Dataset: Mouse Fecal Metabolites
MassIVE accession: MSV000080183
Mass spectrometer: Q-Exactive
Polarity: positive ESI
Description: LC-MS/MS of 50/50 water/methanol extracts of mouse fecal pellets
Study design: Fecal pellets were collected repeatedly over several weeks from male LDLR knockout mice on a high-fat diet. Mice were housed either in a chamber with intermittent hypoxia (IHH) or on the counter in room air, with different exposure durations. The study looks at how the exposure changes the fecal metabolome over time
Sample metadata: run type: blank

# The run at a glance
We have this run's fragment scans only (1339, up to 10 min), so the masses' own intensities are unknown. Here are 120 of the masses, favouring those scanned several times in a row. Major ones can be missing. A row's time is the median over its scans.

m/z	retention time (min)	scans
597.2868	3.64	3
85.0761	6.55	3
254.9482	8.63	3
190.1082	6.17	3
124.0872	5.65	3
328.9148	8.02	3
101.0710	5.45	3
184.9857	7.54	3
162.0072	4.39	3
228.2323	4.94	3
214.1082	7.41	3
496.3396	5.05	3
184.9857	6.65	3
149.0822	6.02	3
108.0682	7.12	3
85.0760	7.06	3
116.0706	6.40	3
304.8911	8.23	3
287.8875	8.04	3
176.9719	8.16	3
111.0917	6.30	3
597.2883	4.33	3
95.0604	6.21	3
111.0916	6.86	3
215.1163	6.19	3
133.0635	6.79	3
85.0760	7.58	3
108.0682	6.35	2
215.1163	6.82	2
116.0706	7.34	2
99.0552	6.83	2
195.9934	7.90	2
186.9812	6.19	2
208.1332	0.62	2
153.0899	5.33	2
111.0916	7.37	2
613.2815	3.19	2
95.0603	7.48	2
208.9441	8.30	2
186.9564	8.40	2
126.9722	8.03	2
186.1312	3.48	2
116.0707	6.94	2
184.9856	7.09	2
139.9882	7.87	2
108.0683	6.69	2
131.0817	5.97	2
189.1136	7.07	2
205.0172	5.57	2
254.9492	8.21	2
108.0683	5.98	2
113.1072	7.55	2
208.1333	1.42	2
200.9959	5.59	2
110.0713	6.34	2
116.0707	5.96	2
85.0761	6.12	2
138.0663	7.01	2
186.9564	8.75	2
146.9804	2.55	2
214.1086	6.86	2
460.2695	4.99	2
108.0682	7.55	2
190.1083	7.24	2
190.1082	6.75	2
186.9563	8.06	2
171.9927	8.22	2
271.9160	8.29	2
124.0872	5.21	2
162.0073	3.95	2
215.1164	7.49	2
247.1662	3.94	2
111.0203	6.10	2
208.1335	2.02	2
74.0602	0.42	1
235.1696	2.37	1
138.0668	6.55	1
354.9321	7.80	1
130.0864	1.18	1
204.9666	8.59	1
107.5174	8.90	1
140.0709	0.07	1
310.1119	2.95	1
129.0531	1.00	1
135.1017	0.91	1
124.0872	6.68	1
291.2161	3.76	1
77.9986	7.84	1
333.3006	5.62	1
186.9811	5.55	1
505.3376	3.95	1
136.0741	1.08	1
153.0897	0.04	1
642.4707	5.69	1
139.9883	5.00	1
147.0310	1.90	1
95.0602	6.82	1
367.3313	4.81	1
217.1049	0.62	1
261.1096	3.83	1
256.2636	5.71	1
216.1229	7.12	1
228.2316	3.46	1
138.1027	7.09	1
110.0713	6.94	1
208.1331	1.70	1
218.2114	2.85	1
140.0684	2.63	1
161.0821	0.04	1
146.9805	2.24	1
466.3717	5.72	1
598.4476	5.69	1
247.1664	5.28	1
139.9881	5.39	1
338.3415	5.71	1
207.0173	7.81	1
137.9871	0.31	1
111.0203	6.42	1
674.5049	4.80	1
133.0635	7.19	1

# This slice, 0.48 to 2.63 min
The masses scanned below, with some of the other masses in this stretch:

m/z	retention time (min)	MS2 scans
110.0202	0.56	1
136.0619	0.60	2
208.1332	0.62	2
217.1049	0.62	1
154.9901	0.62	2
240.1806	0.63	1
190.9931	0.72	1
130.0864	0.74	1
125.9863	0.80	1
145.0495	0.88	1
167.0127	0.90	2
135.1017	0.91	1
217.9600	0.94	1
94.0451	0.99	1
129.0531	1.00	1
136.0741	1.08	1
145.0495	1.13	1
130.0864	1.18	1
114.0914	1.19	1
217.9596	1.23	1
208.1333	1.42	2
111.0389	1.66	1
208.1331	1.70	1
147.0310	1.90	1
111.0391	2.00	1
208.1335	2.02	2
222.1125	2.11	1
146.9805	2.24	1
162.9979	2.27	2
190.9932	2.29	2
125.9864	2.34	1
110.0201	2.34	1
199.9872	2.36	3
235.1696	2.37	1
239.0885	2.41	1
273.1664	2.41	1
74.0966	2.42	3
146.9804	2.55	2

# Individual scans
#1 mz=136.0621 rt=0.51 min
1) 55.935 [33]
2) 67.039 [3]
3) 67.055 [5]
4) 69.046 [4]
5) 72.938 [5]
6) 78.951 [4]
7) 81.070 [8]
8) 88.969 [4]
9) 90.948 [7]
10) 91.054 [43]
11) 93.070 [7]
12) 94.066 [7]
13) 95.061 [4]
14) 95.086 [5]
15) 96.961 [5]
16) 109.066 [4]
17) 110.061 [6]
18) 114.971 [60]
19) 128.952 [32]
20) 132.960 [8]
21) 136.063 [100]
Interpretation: Fragments with one fitting formula: 95.061 C5H7N2+, 94.066 C6H8N+, 91.054 C7H7+, 69.046 C3H5N2+, 67.055 C5H7+.

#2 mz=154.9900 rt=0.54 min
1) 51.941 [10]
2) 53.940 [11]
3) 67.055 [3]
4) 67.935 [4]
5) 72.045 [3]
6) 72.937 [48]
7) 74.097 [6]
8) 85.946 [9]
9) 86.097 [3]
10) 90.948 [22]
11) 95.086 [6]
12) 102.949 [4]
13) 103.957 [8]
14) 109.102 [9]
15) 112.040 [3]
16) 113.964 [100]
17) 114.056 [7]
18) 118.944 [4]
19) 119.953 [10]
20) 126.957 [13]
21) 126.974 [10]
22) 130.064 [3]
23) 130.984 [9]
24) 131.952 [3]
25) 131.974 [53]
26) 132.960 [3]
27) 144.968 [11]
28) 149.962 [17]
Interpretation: Likely inorganic or metal-containing ion. Confidence 0.80.

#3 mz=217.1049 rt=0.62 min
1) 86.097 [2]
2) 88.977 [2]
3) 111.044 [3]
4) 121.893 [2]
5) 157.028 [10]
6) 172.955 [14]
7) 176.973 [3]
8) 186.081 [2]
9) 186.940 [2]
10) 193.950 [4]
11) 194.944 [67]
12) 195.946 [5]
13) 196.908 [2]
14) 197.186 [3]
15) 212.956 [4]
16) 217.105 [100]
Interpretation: Likely inorganic or metal-containing ion. Confidence 0.80.

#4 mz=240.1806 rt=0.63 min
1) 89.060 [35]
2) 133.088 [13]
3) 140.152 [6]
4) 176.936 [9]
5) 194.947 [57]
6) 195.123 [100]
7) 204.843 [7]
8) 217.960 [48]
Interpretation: Ion C10H26NO5+, likely [M+NH4]+ of C10H22O5; structure open. Confidence 0.79. Likely class: Organooxygen compounds.
Structure candidates for C10H22O5 [M+NH4]+, most likely first:
3,6,9,12-Tetraoxatetradecan-1-ol, CCOCCOCCOCCOCCO 0.48
none of these 0.52
Peaks:
89.060 C4H9O2+
195.123 C8H19O5+ (loss of C2H7N)

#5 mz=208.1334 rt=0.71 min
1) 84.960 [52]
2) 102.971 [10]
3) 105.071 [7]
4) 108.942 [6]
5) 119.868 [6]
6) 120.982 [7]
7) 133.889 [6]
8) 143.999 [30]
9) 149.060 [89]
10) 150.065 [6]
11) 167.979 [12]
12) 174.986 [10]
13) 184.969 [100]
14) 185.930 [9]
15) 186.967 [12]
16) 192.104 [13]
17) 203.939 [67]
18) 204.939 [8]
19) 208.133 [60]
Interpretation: Best ion formula, uncertain: C12H18NO2+. Much of the strong signal is not assigned to this ion.

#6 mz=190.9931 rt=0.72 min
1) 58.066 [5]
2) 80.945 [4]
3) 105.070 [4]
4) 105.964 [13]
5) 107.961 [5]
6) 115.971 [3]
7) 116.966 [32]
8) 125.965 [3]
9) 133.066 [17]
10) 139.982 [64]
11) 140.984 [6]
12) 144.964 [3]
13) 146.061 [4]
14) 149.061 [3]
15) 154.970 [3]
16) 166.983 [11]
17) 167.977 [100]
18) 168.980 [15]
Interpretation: Likely inorganic or metal-containing ion. Confidence 0.80.

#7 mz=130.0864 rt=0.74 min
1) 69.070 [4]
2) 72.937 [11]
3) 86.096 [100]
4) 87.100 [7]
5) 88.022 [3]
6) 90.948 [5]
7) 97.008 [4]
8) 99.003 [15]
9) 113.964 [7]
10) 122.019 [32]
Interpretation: Ion C6H12NO2+, likely [M+H]+ of C6H11NO2; structure open. Confidence 0.79.
Peaks:
69.070 C5H9+ (loss of CH3NO2)
86.096 C5H12N+ (loss of CO2)

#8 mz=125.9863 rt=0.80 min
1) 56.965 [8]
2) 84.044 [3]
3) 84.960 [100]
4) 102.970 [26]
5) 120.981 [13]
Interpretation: Probably not a sample metabolite as such: calcium adduct ion, CaC3H4NO2+. Confidence 0.65.

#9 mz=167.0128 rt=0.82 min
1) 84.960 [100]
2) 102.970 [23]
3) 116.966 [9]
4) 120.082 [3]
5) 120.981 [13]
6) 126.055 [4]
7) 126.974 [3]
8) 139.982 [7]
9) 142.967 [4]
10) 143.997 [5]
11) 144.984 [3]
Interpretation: Probably not a sample metabolite as such: calcium adduct ion, CaC5H7N2O2+. Confidence 0.86.

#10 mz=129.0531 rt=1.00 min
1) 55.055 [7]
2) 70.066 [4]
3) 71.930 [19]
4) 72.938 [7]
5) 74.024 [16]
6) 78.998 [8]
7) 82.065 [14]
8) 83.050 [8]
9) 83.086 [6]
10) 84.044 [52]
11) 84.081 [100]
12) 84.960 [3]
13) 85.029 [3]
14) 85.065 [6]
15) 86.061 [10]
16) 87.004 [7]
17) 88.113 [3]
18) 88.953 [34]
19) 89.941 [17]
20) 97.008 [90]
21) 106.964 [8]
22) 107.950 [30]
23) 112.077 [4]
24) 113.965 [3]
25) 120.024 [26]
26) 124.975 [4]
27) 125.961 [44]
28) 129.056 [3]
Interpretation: Fragments with one fitting formula: 84.044 C4H6NO+, 74.024 C2H4NO2+.

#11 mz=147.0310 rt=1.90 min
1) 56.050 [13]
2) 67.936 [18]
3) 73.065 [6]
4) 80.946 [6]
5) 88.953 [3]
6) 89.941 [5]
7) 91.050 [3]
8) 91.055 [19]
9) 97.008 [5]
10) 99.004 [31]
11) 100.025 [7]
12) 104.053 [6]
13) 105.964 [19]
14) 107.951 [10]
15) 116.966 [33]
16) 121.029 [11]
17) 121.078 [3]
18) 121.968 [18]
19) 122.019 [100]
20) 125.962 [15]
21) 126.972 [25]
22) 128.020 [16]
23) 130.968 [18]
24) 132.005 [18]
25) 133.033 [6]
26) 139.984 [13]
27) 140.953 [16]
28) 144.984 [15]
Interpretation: Fragments with one fitting formula: 56.050 C3H6N+.

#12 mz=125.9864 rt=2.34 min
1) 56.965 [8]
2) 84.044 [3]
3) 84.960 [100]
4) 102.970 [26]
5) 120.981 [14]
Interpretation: Probably not a sample metabolite as such: calcium adduct ion, CaC3H4NO2+. Confidence 0.65.

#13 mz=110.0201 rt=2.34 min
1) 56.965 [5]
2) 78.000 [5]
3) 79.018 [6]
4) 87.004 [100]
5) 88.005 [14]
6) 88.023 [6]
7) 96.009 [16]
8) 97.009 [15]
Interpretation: No annotation.

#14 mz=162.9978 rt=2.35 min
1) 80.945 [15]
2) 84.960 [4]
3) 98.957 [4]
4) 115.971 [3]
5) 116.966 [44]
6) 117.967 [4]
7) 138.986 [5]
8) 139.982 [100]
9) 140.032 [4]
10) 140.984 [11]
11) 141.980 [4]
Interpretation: Likely inorganic or metal-containing ion. Confidence 0.80.

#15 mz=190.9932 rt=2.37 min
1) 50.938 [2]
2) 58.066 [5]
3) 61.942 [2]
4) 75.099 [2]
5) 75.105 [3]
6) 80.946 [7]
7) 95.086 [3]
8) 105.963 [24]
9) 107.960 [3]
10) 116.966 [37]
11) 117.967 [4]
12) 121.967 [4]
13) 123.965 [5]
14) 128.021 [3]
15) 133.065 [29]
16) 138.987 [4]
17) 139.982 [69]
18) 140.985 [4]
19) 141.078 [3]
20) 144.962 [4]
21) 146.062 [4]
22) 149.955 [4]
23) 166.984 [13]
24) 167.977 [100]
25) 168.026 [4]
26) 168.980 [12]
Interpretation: Likely inorganic or metal-containing ion. Confidence 0.80.

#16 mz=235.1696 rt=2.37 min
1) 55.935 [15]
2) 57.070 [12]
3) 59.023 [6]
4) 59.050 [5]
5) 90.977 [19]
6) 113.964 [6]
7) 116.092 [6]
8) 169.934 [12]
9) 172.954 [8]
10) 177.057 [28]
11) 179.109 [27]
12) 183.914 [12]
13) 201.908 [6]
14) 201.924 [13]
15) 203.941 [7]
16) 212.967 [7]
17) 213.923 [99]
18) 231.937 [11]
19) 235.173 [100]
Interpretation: Fragments with one fitting formula: 59.050 C3H7O+, 57.070 C4H9+.

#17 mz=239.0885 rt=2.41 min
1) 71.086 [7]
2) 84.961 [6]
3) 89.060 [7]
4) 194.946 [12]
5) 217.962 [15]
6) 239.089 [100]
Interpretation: Best ion formula, uncertain: C10H16NaO5+. This ion alone may not settle the call.

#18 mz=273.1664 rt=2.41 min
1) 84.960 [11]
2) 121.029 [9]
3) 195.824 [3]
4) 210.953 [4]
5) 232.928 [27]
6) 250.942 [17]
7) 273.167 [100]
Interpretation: Likely inorganic or metal-containing ion. Confidence 0.80.

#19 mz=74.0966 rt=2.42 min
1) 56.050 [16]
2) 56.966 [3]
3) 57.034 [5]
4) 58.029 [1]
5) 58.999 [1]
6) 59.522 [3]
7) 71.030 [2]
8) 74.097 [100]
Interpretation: Best ion formula, uncertain: C4H12N+. This scan alone may not settle the call.

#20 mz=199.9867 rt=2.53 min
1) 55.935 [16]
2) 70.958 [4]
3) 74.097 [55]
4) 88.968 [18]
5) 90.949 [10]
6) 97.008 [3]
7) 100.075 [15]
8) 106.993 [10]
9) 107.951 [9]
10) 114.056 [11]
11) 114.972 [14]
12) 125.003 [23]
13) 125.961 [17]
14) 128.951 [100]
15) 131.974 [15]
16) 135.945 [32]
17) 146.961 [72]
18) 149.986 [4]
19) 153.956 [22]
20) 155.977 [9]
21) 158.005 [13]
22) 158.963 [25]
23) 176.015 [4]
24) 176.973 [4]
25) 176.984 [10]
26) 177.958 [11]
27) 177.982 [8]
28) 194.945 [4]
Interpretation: Likely inorganic or metal-containing ion. Confidence 0.80.

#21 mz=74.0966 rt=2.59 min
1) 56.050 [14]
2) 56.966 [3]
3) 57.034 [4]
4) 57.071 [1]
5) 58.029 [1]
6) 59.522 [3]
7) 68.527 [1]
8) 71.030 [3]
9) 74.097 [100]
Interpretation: Best ion formula, uncertain: C4H12N+.

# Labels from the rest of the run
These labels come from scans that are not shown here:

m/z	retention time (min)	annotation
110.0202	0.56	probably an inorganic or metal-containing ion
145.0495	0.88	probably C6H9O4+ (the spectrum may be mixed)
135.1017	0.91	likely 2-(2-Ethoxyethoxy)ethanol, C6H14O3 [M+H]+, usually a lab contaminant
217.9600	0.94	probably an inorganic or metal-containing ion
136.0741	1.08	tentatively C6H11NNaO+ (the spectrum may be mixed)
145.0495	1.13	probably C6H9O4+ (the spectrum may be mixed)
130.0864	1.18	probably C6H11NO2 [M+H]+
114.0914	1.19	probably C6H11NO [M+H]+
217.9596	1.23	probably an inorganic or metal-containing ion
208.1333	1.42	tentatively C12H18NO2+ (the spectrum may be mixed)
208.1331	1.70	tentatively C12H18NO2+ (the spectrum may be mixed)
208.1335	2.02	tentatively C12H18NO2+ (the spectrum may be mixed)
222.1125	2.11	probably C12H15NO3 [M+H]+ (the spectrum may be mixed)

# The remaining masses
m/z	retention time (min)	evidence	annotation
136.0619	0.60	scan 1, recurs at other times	not assigned (perhaps background, or a peak's tail)
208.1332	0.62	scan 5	tentatively C12H18NO2+ (the spectrum may be mixed)
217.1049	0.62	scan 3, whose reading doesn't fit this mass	not assigned
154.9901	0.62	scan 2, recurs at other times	probably an inorganic or metal-containing ion (perhaps background, or a peak's tail)
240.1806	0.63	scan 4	probably C10H22O5 [M+NH4]+
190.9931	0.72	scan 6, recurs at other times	probably an inorganic or metal-containing ion (perhaps background, or a peak's tail)
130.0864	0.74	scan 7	probably C6H11NO2 [M+H]+
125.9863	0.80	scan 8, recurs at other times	probably a calcium adduct ion (perhaps background, or a peak's tail)
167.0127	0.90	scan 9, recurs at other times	probably a calcium adduct ion (perhaps background, or a peak's tail)
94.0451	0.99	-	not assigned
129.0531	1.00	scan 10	not assigned
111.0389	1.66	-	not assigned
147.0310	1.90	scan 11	not assigned
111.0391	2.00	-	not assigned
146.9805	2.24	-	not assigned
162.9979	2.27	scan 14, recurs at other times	probably an inorganic or metal-containing ion (perhaps background, or a peak's tail)
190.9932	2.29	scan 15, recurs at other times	probably an inorganic or metal-containing ion (perhaps background, or a peak's tail)
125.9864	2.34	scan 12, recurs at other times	probably a calcium adduct ion (perhaps background, or a peak's tail)
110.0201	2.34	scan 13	not assigned
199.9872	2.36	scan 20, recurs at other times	probably an inorganic or metal-containing ion (perhaps background, or a peak's tail)
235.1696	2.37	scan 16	not assigned
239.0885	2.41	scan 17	tentatively C10H16NaO5+
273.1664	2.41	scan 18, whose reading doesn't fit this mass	not assigned
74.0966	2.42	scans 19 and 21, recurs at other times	tentatively C4H12N+ (perhaps background, or a peak's tail)
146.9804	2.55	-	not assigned